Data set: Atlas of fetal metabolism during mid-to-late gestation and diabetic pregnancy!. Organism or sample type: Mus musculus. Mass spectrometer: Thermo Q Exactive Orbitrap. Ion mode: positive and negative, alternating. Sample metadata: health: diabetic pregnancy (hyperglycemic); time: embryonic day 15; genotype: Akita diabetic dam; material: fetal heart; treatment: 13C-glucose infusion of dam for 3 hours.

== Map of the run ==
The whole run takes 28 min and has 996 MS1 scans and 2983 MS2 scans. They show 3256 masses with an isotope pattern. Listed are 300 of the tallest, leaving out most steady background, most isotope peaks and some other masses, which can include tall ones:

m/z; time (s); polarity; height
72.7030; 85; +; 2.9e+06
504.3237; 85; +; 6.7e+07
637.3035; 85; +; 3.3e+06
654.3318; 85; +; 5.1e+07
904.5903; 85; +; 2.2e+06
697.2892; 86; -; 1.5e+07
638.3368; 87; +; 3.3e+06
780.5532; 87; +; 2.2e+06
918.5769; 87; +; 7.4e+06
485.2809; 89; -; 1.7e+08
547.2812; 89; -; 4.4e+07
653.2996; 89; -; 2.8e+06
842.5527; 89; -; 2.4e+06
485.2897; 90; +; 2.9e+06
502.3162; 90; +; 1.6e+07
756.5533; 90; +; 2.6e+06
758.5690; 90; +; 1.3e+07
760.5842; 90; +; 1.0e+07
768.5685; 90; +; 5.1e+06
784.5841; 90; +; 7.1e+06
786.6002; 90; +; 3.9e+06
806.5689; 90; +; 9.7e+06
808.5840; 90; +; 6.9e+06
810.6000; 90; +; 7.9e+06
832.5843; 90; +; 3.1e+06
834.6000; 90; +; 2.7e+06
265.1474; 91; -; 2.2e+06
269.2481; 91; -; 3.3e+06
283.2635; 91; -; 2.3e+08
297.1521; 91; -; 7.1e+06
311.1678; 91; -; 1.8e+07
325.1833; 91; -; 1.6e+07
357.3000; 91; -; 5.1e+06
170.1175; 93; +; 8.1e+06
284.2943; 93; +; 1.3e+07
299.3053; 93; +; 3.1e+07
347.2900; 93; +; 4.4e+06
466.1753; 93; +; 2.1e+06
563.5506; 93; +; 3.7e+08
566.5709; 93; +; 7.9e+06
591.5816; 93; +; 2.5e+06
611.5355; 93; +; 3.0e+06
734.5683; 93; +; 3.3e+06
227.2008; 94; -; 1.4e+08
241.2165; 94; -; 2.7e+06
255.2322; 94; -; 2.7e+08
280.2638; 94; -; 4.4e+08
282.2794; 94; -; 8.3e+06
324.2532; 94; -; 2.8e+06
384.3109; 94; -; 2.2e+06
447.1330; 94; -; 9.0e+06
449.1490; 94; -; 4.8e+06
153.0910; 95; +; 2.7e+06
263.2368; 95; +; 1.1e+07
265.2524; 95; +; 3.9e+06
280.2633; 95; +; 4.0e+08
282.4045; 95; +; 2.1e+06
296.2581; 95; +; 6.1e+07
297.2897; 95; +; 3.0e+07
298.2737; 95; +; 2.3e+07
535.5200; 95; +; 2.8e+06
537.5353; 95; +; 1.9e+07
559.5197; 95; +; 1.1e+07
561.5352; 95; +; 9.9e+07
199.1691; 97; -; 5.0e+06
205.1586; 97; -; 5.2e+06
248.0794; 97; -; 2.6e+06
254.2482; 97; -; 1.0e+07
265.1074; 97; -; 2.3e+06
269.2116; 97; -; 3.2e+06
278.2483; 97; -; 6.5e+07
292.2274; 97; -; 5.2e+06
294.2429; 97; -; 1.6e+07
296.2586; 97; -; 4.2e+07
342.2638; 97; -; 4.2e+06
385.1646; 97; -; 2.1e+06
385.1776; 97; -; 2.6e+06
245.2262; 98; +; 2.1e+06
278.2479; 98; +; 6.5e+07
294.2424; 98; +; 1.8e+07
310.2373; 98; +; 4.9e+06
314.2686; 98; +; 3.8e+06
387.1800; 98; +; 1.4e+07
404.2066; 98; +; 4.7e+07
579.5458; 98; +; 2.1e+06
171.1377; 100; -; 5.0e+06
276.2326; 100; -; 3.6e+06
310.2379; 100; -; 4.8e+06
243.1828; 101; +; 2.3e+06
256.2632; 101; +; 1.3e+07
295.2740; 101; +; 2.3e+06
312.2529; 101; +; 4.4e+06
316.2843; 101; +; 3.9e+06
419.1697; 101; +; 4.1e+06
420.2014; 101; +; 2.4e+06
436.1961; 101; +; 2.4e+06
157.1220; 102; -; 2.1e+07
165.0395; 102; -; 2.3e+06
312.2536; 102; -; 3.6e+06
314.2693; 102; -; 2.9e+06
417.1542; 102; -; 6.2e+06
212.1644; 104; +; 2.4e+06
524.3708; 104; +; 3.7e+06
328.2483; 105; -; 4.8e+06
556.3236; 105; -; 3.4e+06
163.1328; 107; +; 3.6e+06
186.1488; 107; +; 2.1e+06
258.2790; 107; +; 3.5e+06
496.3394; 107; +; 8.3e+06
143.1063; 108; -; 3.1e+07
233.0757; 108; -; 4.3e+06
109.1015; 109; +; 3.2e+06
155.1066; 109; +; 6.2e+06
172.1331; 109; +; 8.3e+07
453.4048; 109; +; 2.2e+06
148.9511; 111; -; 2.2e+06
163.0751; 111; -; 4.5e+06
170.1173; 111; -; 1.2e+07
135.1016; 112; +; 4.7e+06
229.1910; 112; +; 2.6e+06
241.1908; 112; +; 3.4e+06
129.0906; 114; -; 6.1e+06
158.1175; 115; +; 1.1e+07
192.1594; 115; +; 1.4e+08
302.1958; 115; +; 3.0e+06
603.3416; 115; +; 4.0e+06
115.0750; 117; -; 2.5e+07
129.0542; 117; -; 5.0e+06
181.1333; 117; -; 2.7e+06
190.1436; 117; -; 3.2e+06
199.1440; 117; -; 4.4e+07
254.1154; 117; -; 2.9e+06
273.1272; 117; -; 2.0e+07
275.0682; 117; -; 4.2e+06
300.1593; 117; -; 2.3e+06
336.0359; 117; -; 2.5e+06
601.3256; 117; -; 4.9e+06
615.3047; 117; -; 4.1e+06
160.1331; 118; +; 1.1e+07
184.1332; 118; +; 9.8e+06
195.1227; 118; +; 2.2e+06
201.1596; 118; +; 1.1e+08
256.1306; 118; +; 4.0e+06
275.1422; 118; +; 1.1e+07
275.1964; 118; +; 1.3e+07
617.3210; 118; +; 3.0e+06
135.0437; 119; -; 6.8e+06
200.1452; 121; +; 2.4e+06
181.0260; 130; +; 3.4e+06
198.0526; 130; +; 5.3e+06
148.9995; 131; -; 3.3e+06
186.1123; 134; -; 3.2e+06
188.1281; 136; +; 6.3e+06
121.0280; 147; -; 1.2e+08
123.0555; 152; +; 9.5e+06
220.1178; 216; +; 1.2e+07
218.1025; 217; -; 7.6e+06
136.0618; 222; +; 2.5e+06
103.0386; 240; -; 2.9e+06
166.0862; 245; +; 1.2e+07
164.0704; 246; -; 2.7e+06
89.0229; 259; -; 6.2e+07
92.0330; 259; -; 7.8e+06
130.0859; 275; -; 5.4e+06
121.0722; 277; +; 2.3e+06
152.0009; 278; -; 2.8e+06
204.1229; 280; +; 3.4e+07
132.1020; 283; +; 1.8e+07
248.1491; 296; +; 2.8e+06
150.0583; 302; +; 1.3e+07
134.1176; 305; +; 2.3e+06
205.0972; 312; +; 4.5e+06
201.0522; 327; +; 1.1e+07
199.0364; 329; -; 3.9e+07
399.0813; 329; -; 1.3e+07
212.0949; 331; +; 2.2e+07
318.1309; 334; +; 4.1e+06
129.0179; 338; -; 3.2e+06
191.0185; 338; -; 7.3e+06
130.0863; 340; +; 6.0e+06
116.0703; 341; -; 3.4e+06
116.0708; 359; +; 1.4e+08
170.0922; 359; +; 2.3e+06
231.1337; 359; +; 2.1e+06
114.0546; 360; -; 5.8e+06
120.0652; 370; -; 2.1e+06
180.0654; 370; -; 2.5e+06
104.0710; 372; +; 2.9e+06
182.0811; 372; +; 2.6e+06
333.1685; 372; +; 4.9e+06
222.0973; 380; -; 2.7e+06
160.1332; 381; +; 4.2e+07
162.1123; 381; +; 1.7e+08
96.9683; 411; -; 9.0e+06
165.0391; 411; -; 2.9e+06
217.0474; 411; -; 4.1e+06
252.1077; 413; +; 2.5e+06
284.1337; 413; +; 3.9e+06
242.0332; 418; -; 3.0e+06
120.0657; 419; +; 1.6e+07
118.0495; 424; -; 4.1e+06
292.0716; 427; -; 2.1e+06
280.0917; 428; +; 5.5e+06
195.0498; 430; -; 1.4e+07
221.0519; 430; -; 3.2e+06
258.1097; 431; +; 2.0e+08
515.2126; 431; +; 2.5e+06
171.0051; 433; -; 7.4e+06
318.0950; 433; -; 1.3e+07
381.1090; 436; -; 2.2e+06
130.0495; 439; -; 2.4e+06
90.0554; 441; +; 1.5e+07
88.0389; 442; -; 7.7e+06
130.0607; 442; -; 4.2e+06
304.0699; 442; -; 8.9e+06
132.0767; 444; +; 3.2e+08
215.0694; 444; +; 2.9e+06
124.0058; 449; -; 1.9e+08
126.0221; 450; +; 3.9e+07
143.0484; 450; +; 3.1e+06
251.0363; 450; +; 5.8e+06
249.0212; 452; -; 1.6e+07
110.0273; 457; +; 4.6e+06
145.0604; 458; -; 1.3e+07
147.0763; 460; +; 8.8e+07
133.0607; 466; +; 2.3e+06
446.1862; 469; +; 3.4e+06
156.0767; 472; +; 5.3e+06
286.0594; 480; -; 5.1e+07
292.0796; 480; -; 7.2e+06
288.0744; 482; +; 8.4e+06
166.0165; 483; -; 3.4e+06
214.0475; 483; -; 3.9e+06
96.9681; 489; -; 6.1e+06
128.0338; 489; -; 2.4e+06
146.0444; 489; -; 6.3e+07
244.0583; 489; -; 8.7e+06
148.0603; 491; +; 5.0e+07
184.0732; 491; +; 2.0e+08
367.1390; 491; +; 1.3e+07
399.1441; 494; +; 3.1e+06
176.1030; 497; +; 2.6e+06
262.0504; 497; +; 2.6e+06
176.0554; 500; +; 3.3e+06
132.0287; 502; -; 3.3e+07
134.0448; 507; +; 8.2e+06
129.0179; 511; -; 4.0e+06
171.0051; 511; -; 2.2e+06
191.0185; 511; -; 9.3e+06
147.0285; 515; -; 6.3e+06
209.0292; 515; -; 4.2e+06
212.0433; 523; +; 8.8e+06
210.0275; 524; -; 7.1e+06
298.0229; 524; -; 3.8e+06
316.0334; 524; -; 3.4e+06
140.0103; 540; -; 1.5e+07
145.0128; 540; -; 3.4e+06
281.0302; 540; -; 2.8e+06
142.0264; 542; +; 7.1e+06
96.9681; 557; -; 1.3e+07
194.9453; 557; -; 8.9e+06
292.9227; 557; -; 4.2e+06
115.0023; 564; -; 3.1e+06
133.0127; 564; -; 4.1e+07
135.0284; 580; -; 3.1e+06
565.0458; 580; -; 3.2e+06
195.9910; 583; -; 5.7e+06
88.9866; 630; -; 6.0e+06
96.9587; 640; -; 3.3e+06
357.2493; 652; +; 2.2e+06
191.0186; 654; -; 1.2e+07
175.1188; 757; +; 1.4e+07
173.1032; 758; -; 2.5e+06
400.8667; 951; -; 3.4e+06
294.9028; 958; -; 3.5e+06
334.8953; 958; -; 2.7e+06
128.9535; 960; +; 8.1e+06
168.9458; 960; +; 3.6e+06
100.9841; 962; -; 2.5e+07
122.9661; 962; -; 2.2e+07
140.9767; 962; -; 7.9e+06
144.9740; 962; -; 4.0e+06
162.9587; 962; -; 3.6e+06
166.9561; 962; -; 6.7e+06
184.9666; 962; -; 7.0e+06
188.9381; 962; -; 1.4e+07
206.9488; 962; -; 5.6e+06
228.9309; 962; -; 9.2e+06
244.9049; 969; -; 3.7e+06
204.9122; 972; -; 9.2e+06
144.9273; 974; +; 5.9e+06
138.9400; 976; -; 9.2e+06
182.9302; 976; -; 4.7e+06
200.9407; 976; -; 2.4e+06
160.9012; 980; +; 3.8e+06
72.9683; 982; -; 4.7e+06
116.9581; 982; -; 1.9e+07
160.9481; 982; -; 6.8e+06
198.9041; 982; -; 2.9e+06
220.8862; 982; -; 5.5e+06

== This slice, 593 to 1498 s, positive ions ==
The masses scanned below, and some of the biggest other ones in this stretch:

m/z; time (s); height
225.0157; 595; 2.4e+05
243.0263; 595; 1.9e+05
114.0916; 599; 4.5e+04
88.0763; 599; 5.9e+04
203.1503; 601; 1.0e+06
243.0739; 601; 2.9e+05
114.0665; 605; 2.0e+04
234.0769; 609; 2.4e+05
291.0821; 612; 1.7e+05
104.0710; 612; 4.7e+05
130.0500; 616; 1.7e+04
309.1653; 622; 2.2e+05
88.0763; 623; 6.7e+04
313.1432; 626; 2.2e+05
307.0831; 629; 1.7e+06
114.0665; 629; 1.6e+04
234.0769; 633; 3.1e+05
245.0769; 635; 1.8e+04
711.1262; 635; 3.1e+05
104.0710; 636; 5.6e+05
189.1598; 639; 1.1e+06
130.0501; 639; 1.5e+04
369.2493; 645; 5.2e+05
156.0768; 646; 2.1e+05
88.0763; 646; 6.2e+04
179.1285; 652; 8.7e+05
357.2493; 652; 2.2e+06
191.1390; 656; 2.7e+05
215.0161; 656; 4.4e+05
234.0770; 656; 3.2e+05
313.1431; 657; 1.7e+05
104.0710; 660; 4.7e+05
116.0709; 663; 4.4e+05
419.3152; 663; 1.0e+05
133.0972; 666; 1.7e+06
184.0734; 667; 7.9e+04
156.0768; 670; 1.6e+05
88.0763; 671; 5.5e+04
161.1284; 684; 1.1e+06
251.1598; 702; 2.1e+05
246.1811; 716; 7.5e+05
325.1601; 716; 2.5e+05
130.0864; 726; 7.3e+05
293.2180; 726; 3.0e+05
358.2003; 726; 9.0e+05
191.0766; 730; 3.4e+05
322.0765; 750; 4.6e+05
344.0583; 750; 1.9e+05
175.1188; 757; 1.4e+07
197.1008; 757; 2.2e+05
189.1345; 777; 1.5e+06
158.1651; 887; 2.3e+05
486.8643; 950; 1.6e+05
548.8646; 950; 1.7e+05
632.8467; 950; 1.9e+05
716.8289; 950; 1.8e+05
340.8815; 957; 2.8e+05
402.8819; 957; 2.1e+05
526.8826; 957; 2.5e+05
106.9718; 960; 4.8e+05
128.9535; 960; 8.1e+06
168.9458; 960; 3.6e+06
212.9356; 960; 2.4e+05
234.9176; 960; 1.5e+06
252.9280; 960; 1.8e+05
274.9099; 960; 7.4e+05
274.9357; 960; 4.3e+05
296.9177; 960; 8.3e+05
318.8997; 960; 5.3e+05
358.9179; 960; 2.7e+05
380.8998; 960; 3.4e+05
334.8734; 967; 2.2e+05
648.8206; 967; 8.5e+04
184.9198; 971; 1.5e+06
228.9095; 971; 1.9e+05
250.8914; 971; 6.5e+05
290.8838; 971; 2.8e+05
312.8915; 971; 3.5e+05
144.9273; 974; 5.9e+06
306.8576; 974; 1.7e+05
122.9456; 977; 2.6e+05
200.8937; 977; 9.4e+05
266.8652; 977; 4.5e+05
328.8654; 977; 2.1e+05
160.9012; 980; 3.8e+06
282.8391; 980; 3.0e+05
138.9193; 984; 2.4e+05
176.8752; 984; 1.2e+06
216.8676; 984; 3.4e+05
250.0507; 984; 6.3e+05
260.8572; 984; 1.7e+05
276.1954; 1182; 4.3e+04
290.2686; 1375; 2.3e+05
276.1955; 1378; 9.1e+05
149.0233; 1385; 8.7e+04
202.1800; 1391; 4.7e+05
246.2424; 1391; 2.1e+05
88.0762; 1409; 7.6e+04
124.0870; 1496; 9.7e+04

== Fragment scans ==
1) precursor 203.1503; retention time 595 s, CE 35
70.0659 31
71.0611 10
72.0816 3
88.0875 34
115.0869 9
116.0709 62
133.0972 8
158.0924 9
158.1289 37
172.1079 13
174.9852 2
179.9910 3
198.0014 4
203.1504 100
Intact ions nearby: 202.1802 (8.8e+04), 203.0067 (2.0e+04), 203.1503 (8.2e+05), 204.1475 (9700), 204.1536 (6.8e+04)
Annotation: [M+H]+ of C8H18N4O2; best candidate, uncertain: Symmetric dimethylarginine, CN=C(NC)NCCCC(N)C(=O)O. Estimated probability 0.53. Class: Carboxylic acids and derivatives.
Ranked candidates for C8H18N4O2 [M+H]+:
  0.53 Symmetric dimethylarginine, CN=C(NC)NCCCC(N)C(=O)O
  0.12 N,N-dimethylarginine, [H]N=C(NCCCC(N)C(=O)O)N(C)C
  0.35 other
Assigned peaks:
  203.1504 = precursor
  172.1079 = C7H14N3O2+ (loss of CH5N)
  158.1289 = C7H16N3O+ (loss of CH3NO)
  158.0924 = C6H12N3O2+ (loss of C2H7N)
  133.0972 = C5H13N2O2+ (loss of C3H6N2)
  116.0709 = C5H10NO2+ (loss of C3H9N3)
  115.0869 = C5H11N2O+ (loss of C3H8N2O)
  88.0875 = C3H10N3+
  72.0816 = C4H10N+
  71.0611 = C3H7N2+
  70.0659 = C4H8N+

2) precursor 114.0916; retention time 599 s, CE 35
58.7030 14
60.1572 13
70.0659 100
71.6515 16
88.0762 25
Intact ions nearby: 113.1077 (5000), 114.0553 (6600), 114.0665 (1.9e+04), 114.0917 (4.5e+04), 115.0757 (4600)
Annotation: C6H12NO+; most likely C6H11NO as [M+H]+. No structure assigned. Estimated probability 0.86.
Ranked candidates for C6H13NO2 [M+H-H2O]+:
  0.16 4-(2-Hydroxyethyl)morpholine, OCCN1CCOCC1
  0.84 other
Assigned peaks:
  88.0762 = C4H10NO+ (loss of C2H2)
  70.0659 = C4H8N+ (loss of C2H4O)

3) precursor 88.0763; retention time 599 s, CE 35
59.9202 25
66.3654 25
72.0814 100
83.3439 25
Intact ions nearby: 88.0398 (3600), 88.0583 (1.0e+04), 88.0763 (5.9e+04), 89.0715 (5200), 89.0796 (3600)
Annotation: Best ion formula, uncertain: C4H10NO+.

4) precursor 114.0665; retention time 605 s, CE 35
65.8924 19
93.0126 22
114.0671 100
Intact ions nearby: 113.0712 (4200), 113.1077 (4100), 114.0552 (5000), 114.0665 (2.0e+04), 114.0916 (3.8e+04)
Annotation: Composition C4H8N3O+; not identified further. A better scan would help confirm this. The spectrum may be mixed.

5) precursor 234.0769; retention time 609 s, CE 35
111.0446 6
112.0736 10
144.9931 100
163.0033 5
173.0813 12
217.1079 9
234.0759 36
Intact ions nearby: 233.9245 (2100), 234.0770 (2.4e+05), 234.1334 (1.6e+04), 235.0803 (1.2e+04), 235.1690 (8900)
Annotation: [M+Na]+ of C7H17NO4S; best candidate, uncertain: C[N+](C)(CCO)CCCS(=O)(=O)[O-]. Estimated probability 0.58. Class: Organic sulfonic acids and derivatives.
Ranked candidates for C7H17NO4S [M+Na]+:
  0.58 C[N+](C)(CCO)CCCS(=O)(=O)[O-]
  0.42 other
Assigned peaks:
  234.0759 = precursor
  163.0033 = C3H8NaO4S+ (loss of C4H9N)
  144.9931 = C3H6NaO3S+ (loss of C4H11NO)
  112.0736 = C4H11NNaO+
  111.0446 = C6H7O2+

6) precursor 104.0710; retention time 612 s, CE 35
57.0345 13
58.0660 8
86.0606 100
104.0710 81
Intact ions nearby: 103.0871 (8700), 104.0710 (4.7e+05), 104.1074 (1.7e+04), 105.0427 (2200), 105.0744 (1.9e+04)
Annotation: [M+H]+ of C4H9NO2; best candidate, uncertain: 3-aminoisobutanoic acid, CC(CN)C(=O)O. Estimated probability 0.62.
Ranked candidates for C4H9NO2 [M+H]+:
  0.62 3-aminoisobutanoic acid, CC(CN)C(=O)O
  0.38 other
Assigned peaks:
  104.0710 = precursor
  86.0606 = C4H8NO+ (loss of H2O)
  58.0660 = C3H8N+ (loss of CH2O2)
  57.0345 = C3H5O+ (loss of CH5NO)

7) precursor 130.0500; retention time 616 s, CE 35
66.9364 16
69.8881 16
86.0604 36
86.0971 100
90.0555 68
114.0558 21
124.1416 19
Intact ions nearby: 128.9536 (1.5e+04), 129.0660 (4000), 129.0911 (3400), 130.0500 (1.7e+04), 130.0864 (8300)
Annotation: Best ion formula, uncertain: C5H8NO3+. A better scan would help confirm this. Much of the strong signal is not assigned to this ion.

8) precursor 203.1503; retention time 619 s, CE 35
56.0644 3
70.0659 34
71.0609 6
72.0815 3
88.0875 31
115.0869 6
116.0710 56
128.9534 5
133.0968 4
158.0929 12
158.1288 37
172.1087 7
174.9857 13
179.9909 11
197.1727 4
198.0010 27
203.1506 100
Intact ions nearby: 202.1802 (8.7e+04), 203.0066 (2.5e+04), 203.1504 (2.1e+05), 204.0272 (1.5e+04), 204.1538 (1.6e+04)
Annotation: [M+H]+ of C8H18N4O2; best candidate, uncertain: Symmetric dimethylarginine, CN=C(NC)NCCCC(N)C(=O)O. Estimated probability 0.52.
Ranked candidates for C8H18N4O2 [M+H]+:
  0.52 Symmetric dimethylarginine, CN=C(NC)NCCCC(N)C(=O)O
  0.12 N,N-dimethylarginine, [H]N=C(NCCCC(N)C(=O)O)N(C)C
  0.36 other
Assigned peaks:
  203.1506 = precursor
  172.1087 = C7H14N3O2+ (loss of CH5N)
  158.1288 = C7H16N3O+ (loss of CH3NO)
  158.0929 = C6H12N3O2+ (loss of C2H7N)
  133.0968 = C5H13N2O2+ (loss of C3H6N2)
  116.0710 = C5H10NO2+ (loss of C3H9N3)
  115.0869 = C5H11N2O+ (loss of C3H8N2O)
  88.0875 = C3H10N3+
  72.0815 = C4H10N+
  71.0609 = C3H7N2+
  70.0659 = C4H8N+

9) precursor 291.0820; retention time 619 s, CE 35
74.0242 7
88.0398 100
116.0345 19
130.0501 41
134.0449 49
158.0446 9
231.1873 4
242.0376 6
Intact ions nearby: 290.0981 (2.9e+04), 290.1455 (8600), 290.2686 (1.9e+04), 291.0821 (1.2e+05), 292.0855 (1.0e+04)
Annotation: Best ion formula, uncertain: C10H15N2O8+. This ion alone may not settle the call. Estimated probability 0.80.
Assigned peaks:
  158.0446 = C6H8NO4+
  134.0449 = C4H8NO4+
  130.0501 = C5H8NO3+
  116.0345 = C4H6NO3+
  88.0398 = C3H6NO2+
  74.0242 = C2H4NO2+

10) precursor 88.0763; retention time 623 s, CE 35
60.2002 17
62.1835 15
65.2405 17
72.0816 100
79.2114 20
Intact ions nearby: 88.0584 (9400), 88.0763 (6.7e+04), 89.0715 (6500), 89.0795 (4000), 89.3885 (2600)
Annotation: Composition C4H10NO+; not identified further. A better scan would help confirm this.

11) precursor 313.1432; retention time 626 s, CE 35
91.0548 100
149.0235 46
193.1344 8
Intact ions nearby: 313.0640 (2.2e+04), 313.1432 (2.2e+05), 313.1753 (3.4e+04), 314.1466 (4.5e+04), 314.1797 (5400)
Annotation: [M+H]+ of C19H20O4; probably Benzyl butyl phthalate, CCCCOC(=O)c1ccccc1C(=O)OCc1ccccc1 or a near isomer. Estimated probability 0.86. Class: Benzene and substituted derivatives.
Assigned peaks:
  149.0235 = C8H5O3+
  91.0548 = C7H7+

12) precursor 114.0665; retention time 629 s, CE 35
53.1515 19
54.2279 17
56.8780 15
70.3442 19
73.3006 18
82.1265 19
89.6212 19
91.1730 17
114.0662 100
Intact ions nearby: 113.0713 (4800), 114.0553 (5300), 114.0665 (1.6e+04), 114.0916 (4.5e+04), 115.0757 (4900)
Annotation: Composition C4H8N3O+; not identified further. A better scan would help confirm this. The spectrum may be mixed.

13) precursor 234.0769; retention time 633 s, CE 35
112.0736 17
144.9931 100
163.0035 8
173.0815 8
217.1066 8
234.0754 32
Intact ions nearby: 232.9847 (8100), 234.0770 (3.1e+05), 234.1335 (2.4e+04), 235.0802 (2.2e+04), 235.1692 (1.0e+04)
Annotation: [M+Na]+ of C7H17NO4S; best candidate, uncertain: C[N+](C)(CCO)CCCS(=O)(=O)[O-]. Estimated probability 0.58. Class: Organic sulfonic acids and derivatives.
Ranked candidates for C7H17NO4S [M+Na]+:
  0.58 C[N+](C)(CCO)CCCS(=O)(=O)[O-]
  0.42 other
Assigned peaks:
  234.0754 = precursor
  163.0035 = C3H8NaO4S+ (loss of C4H9N)
  144.9931 = C3H6NaO3S+ (loss of C4H11NO)
  112.0736 = C4H11NNaO+

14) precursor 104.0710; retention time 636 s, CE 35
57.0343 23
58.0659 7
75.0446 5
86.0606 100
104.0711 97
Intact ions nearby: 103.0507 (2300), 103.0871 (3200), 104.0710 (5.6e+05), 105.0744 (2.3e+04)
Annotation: [M+H]+ of C4H9NO2; best candidate, uncertain: 3-aminoisobutanoic acid, CC(CN)C(=O)O. Estimated probability 0.62.
Ranked candidates for C4H9NO2 [M+H]+:
  0.62 3-aminoisobutanoic acid, CC(CN)C(=O)O
  0.38 other
Assigned peaks:
  104.0711 = precursor
  86.0606 = C4H8NO+ (loss of H2O)
  75.0446 = C3H7O2+ (loss of CH3N)
  58.0659 = C3H8N+ (loss of CH2O2)
  57.0343 = C3H5O+ (loss of CH5NO)

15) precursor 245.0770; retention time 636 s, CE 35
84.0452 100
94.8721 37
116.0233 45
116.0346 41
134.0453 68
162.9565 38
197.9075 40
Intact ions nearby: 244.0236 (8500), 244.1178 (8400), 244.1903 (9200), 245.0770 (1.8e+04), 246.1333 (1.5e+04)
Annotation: Best ion formula, uncertain: C9H13N2O6+. Estimated probability 0.69. Class: Carboxylic acids and derivatives.
Ranked candidates for C9H12N2O6 [M+H]+:
  0.16 PyroGlu-Asp, O=C(O)CC(NC(=O)C1CCC(=O)N1)C(=O)O
  0.03 O=C(O)CN(CC(=O)O)C(=O)C1CCC(=O)N1
  0.81 other
Assigned peaks:
  134.0453 = C4H8NO4+
  116.0346 = C4H6NO3+
  84.0452 = C4H6NO+

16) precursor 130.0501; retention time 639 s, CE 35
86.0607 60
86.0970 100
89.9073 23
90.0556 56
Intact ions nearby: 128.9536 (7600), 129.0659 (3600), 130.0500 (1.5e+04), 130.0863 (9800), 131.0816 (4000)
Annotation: Best ion formula, uncertain: C5H8NO3+. A better scan would help confirm this. Much of the strong signal is not assigned to this ion.

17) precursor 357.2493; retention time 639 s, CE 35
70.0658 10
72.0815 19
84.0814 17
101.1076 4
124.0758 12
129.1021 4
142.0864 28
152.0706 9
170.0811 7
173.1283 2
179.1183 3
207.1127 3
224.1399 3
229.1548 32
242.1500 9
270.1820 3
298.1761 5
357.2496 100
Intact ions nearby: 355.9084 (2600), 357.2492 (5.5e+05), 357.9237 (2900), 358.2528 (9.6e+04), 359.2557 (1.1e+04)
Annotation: Best ion formula, uncertain: C17H33N4O4+. The call may need more than this one scan. Estimated probability 0.82.
Assigned peaks:
  357.2496 = precursor
  298.1761 = C14H24N3O4+ (loss of C3H9N)
  270.1820 = C13H24N3O3+ (loss of C4H9NO)
  242.1500 = C11H20N3O3+
  229.1548 = C11H21N2O3+
  224.1399 = C11H18N3O2+
  179.1183 = C10H15N2O+
  173.1283 = C8H17N2O2+
  170.0811 = C8H12NO3+
  152.0706 = C8H10NO2+
  142.0864 = C7H12NO2+
  129.1021 = C6H13N2O+
  124.0758 = C7H10NO+
  101.1076 = C5H13N2+
  84.0814 = C5H10N+
  72.0815 = C4H10N+
  70.0658 = C4H8N+

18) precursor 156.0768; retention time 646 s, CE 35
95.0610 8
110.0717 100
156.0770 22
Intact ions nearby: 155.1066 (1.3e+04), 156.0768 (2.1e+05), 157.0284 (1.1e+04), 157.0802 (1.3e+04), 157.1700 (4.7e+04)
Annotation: Likely histidine, NC(Cc1c[nH]cn1)C(=O)O (C6H9N3O2, [M+H]+). Estimated probability 0.90. Class: Carboxylic acids and derivatives.
Ranked candidates for C6H9N3O2 [M+H]+:
  0.90 histidine, NC(Cc1c[nH]cn1)C(=O)O
  0.10 other
Assigned peaks:
  156.0770 = precursor
  110.0717 = C5H8N3+ histidine immonium
  95.0610 = C5H7N2+ (loss of CH3NO2)

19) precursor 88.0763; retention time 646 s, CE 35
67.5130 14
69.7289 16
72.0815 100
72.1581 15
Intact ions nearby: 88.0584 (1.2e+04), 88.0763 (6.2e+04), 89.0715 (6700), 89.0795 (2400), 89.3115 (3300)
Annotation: Composition C4H10NO+; not identified further. A better scan would help confirm this.

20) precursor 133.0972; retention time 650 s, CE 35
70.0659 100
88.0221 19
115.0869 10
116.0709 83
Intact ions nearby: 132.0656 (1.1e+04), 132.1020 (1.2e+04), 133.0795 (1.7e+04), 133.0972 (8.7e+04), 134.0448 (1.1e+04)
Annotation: Likely Ornithine, NCCCC(N)C(=O)O (C5H12N2O2, [M+H]+). Estimated probability 0.82. Class: Carboxylic acids and derivatives.
Ranked candidates for C5H12N2O2 [M+H]+:
  0.82 Ornithine, NCCCC(N)C(=O)O
  0.18 other
Assigned peaks:
  116.0709 = C5H10NO2+ (loss of NH3)
  115.0869 = C5H11N2O+ (loss of H2O)
  70.0659 = C4H8N+ (loss of CH5NO2)

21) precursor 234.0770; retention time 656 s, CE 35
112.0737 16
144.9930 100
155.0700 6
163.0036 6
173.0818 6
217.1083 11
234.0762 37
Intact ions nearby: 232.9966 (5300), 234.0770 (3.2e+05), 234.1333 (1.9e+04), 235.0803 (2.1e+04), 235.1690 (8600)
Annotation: [M+Na]+ of C7H17NO4S; best candidate, uncertain: C[N+](C)(CCO)CCCS(=O)(=O)[O-]. Estimated probability 0.59. Class: Organic sulfonic acids and derivatives.
Ranked candidates for C7H17NO4S [M+Na]+:
  0.59 C[N+](C)(CCO)CCCS(=O)(=O)[O-]
  0.41 other
Assigned peaks:
  234.0762 = precursor
  163.0036 = C3H8NaO4S+ (loss of C4H9N)
  144.9930 = C3H6NaO3S+ (loss of C4H11NO)
  112.0737 = C4H11NNaO+

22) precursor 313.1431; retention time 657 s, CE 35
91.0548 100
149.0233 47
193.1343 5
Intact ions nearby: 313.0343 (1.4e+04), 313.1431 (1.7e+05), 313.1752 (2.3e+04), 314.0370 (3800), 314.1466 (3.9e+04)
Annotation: [M+H]+ of C19H20O4; probably Benzyl butyl phthalate, CCCCOC(=O)c1ccccc1C(=O)OCc1ccccc1 or a near isomer. Estimated probability 0.86. Class: Benzene and substituted derivatives.
Assigned peaks:
  149.0233 = C8H5O3+
  91.0548 = C7H7+

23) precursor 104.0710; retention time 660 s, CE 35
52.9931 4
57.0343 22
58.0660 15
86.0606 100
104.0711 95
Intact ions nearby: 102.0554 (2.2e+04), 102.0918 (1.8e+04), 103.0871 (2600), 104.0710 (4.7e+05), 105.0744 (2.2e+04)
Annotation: [M+H]+ of C4H9NO2; best candidate, uncertain: 3-aminoisobutanoic acid, CC(CN)C(=O)O. Estimated probability 0.62.
Ranked candidates for C4H9NO2 [M+H]+:
  0.62 3-aminoisobutanoic acid, CC(CN)C(=O)O
  0.38 other
Assigned peaks:
  104.0711 = precursor
  86.0606 = C4H8NO+ (loss of H2O)
  58.0660 = C3H8N+ (loss of CH2O2)
  57.0343 = C3H5O+ (loss of CH5NO)

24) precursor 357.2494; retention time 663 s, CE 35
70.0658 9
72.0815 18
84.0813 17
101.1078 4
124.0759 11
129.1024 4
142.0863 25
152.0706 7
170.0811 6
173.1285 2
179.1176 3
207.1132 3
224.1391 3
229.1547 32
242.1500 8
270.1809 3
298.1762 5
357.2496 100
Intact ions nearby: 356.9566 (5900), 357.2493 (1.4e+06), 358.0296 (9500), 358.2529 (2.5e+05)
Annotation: C17H33N4O4+; most likely C17H32N4O4 as [M+H]+. No structure assigned. The call may need more than this one scan. Estimated probability 0.70.
Assigned peaks:
  357.2496 = precursor
  298.1762 = C14H24N3O4+ (loss of C3H9N)
  270.1809 = C13H24N3O3+ (loss of C4H9NO)
  242.1500 = C11H20N3O3+
  229.1547 = C11H21N2O3+
  224.1391 = C11H18N3O2+
  179.1176 = C10H15N2O+
  173.1285 = C8H17N2O2+
  170.0811 = C8H12NO3+
  152.0706 = C8H10NO2+
  142.0863 = C7H12NO2+
  129.1024 = C6H13N2O+
  124.0759 = C7H10NO+
  101.1078 = C5H13N2+
  84.0813 = C5H10N+
  72.0815 = C4H10N+
  70.0658 = C4H8N+

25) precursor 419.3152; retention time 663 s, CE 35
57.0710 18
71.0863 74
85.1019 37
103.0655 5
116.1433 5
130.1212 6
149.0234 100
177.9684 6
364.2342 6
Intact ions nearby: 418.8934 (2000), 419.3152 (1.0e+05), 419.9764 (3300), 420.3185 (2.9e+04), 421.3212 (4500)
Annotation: C26H43O4+; most likely C26H42O4 as [M+H]+. No structure assigned. Estimated probability 0.97. Class: Benzene and substituted derivatives.
Assigned peaks:
  149.0234 = C8H5O3+
  85.1019 = C6H13+
  71.0863 = C5H11+
  57.0710 = C4H9+

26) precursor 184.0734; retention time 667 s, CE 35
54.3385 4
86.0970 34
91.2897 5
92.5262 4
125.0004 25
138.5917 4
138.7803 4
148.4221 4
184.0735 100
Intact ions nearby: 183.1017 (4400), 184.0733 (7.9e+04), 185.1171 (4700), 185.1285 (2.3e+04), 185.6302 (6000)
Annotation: C5H15NO4P, seen as [M]+; assigned to Phosphocholine, C[N+](C)(C)CCOP(=O)([O-])O. Estimated probability 0.95.
Ranked candidates for C5H14NO4P [M]+:
  0.95 Phosphocholine, C[N+](C)(C)CCOP(=O)([O-])O
  0.05 other
Assigned peaks:
  184.0735 = precursor
  125.0004 = C2H6O4P+ (loss of C3H9N)
  86.0970 = C5H12N+ (loss of H3PO4)

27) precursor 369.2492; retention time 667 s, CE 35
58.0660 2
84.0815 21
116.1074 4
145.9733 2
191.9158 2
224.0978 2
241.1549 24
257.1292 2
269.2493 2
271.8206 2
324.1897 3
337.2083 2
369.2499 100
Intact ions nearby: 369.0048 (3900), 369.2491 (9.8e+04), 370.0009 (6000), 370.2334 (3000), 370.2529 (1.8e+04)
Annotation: Best ion formula, uncertain: C18H33N4O4+. Estimated probability 0.72.
Ranked candidates for C18H32N4O4 [M+H]+:
  0.11 CCOC(=O)C1CCCN1C(=O)C1CCCN1C(=O)C(N)CCCCN (in silico)
  0.89 other
Assigned peaks:
  369.2499 = precursor
  241.1549 = C12H21N2O3+
  116.1074 = C6H14NO+
  84.0815 = C5H10N+
  58.0660 = C3H8N+

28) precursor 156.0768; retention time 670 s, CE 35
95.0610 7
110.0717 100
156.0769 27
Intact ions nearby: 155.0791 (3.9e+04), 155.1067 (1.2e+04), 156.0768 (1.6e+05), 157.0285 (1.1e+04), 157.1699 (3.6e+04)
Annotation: Likely histidine, NC(Cc1c[nH]cn1)C(=O)O (C6H9N3O2, [M+H]+). Estimated probability 0.89. Class: Carboxylic acids and derivatives.
Ranked candidates for C6H9N3O2 [M+H]+:
  0.89 histidine, NC(Cc1c[nH]cn1)C(=O)O
  0.11 other
Assigned peaks:
  156.0769 = precursor
  110.0717 = C5H8N3+ histidine immonium
  95.0610 = C5H7N2+ (loss of CH3NO2)

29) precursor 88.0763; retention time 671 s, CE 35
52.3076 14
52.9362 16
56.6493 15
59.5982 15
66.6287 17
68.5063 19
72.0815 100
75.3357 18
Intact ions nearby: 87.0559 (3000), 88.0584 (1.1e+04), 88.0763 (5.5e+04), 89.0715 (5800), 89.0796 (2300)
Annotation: Composition C4H10NO+; not identified further. A better scan would help confirm this. Much of the strong signal is not assigned to this ion.

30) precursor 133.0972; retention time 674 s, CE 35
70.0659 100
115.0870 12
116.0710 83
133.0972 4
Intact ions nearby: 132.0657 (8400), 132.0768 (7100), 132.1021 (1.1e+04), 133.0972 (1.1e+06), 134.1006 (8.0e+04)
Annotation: Likely Ornithine, NCCCC(N)C(=O)O (C5H12N2O2, [M+H]+). Estimated probability 0.83. Class: Carboxylic acids and derivatives.
Ranked candidates for C5H12N2O2 [M+H]+:
  0.83 Ornithine, NCCCC(N)C(=O)O
  0.17 other
Assigned peaks:
  133.0972 = precursor
  116.0710 = C5H10NO2+ (loss of NH3)
  115.0870 = C5H11N2O+ (loss of H2O)
  70.0659 = C4H8N+ (loss of CH5NO2)

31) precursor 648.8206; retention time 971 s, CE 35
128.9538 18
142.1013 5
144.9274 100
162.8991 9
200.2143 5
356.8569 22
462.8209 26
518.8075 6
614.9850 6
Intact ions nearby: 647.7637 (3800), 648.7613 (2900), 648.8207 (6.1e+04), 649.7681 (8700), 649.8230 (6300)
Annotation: Likely inorganic or metal-containing ion. Estimated probability 0.65.

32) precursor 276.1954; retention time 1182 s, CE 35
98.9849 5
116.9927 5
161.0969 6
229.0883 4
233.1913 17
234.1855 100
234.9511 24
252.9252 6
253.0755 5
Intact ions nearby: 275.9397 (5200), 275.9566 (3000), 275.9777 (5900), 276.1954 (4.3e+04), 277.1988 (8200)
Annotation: Best ion formula, uncertain: C17H26NO2+. A better scan would help confirm this. Estimated probability 0.87.
Assigned peaks:
  234.1855 = C15H24NO+ (loss of C2H2O)
  233.1913 = C16H25O+ (loss of HNCO)
  161.0969 = C11H13O+

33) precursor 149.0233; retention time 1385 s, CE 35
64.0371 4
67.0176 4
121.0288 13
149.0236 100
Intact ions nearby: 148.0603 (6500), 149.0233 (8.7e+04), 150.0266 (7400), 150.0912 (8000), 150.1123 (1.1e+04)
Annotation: Composition C8H5O3+; not identified further. Possibly formed in the source. Estimated probability 0.95.
Assigned peaks:
  149.0236 = precursor
  121.0288 = C7H5O2+ (loss of CO)
  67.0176 = C4H3O+ (loss of C4H2O2)

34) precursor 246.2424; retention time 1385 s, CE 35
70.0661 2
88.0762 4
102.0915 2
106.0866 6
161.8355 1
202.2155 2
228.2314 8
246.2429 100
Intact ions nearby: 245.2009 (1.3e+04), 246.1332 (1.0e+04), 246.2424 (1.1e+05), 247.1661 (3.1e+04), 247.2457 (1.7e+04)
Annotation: Composition C14H32NO2+; not identified further. Estimated probability 1.00.
Assigned peaks:
  246.2429 = precursor
  228.2314 = C14H30NO+ (loss of H2O)
  202.2155 = C12H28NO+ (loss of C2H4O)

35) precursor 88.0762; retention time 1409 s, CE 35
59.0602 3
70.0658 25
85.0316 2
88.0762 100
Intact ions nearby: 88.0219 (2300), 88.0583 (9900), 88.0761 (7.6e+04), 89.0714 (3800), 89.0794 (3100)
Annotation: Composition C4H10NO+; not identified further. Estimated probability 0.92.
Ranked candidates for C4H9NO [M+H]+:
  0.14 2-(1-Aziridinyl)ethanol, OCCN1CC1
  0.05 2-aminobut-3-en-2-ol, C=CC(C)(N)O
  0.04 (1-methylaziridin-2-yl)methanol, CN1CC1CO
  0.77 other
Assigned peaks:
  88.0762 = precursor
  70.0658 = C4H8N+ (loss of H2O)

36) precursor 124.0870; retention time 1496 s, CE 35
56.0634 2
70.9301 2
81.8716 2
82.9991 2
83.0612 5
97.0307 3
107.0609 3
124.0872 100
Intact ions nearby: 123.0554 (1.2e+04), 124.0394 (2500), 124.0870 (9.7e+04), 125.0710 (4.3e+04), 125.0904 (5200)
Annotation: Composition C6H10N3+; not identified further. Estimated probability 0.99.
Assigned peaks:
  124.0872 = precursor
  107.0609 = C6H7N2+ (loss of NH3)
  83.0612 = C4H7N2+ (loss of C2H3N)

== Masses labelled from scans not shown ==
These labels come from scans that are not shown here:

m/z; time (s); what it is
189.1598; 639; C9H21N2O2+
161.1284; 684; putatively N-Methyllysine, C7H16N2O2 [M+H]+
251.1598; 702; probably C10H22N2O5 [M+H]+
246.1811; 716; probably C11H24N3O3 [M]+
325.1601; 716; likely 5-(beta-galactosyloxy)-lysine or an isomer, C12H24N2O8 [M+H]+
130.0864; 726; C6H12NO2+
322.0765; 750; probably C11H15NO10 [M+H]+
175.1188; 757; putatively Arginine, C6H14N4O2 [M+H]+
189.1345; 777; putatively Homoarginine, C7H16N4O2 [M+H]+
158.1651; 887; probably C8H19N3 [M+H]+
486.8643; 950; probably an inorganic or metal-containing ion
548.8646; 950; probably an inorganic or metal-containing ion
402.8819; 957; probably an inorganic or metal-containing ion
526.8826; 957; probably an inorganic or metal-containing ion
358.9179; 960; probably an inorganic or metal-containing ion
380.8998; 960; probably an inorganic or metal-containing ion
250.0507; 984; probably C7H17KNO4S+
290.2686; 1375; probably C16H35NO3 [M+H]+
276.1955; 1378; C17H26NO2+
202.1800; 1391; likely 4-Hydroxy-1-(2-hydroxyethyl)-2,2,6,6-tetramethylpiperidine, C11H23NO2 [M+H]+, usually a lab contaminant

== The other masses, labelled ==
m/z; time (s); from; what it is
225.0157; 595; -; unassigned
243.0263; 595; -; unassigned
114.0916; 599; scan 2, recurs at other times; probably C6H11NO [M+H]+ (perhaps background, or a peak's tail)
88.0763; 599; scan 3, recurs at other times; tentatively C4H10NO+ (perhaps background, or a peak's tail)
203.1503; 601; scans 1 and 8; tentatively Symmetric dimethylarginine, C8H18N4O2 [M+H]+
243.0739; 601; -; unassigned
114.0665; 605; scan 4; probably C4H8N3O+ (the spectrum may be mixed)
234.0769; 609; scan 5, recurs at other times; tentatively C[N+](C)(CCO)CCCS(=O)(=O)[O-], C7H17NO4S [M+Na]+, usually a lab contaminant (perhaps background, or a peak's tail)
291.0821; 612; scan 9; tentatively C10H15N2O8+
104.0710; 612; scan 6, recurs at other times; tentatively 3-aminoisobutanoic acid, C4H9NO2 [M+H]+ (perhaps background, or a peak's tail)
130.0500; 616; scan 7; tentatively C5H8NO3+ (the spectrum may be mixed)
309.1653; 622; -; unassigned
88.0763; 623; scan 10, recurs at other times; probably C4H10NO+ (perhaps background, or a peak's tail)
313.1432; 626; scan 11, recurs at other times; likely Benzyl butyl phthalate or an isomer, C19H20O4 [M+H]+, usually a lab contaminant (perhaps background, or a peak's tail)
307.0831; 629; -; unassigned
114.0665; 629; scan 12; probably C4H8N3O+ (the spectrum may be mixed)
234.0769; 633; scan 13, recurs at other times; tentatively C[N+](C)(CCO)CCCS(=O)(=O)[O-], C7H17NO4S [M+Na]+, usually a lab contaminant (perhaps background, or a peak's tail)
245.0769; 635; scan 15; tentatively C9H13N2O6+
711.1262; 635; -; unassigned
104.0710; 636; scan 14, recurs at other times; tentatively 3-aminoisobutanoic acid, C4H9NO2 [M+H]+ (perhaps background, or a peak's tail)
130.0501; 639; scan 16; tentatively C5H8NO3+ (the spectrum may be mixed)
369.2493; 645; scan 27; tentatively C18H33N4O4+
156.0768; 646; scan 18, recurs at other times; likely histidine, C6H9N3O2 [M+H]+ (perhaps background, or a peak's tail)
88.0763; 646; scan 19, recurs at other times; probably C4H10NO+ (perhaps background, or a peak's tail)
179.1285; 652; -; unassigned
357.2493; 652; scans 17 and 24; probably C17H32N4O4 [M+H]+
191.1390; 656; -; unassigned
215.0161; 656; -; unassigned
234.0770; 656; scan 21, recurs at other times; tentatively C[N+](C)(CCO)CCCS(=O)(=O)[O-], C7H17NO4S [M+Na]+, usually a lab contaminant (perhaps background, or a peak's tail)
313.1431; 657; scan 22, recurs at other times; likely Benzyl butyl phthalate or an isomer, C19H20O4 [M+H]+, usually a lab contaminant (perhaps background, or a peak's tail)
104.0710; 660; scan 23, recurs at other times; tentatively 3-aminoisobutanoic acid, C4H9NO2 [M+H]+ (perhaps background, or a peak's tail)
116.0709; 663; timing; probably [M+H-NH3]+ of the molecule that gives 133.0972 (likely Ornithine)
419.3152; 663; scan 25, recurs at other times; probably C26H42O4 [M+H]+ (perhaps background, or a peak's tail)
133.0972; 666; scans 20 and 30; likely Ornithine, C5H12N2O2 [M+H]+
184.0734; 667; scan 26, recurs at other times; Phosphocholine, C5H15NO4P [M]+ (perhaps background, or a peak's tail)
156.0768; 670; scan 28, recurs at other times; likely histidine, C6H9N3O2 [M+H]+ (perhaps background, or a peak's tail)
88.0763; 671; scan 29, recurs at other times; probably C4H10NO+ (the spectrum may be mixed) (perhaps background, or a peak's tail)
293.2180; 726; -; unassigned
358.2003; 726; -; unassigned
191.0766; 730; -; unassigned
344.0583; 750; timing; probably [M+Na]+ of the molecule that gives 322.0765 (C11H15NO10)
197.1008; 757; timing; probably [M+Na]+ of the molecule that gives 175.1188 (putatively Arginine)
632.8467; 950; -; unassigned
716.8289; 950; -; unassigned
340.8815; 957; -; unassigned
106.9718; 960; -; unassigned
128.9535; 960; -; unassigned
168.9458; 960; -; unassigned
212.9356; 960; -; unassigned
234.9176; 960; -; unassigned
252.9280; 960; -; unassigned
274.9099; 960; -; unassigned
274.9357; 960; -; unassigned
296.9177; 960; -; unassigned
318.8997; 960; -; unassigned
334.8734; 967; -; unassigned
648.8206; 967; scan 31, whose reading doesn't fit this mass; unassigned
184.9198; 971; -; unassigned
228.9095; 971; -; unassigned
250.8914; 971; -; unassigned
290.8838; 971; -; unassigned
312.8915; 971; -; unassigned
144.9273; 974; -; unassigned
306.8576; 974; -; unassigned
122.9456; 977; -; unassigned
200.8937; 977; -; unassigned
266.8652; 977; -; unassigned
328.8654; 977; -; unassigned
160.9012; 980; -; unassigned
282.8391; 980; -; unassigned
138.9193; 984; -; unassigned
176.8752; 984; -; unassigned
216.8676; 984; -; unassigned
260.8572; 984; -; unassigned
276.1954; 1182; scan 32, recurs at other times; tentatively C17H26NO2+ (perhaps background, or a peak's tail)
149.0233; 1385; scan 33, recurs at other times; C8H5O3+ (perhaps background, or a peak's tail)
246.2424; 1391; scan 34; C14H32NO2+
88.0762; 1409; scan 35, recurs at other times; C4H10NO+ (perhaps background, or a peak's tail)
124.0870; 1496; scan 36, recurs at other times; C6H10N3+ (perhaps background, or a peak's tail)

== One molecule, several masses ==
- At 666 s, 2 masses probably come from one molecule, likely Ornithine (C5H12N2O2): 133.0972 [M+H]+ and 116.0709 [M+H-NH3]+.
- At 750 s, 2 masses probably come from one molecule, C11H15NO10: 322.0765 [M+H]+ and 344.0583 [M+Na]+.
- At 757 s, 2 masses probably come from one molecule, putatively Arginine (C6H14N4O2): 175.1188 [M+H]+ and 197.1008 [M+Na]+.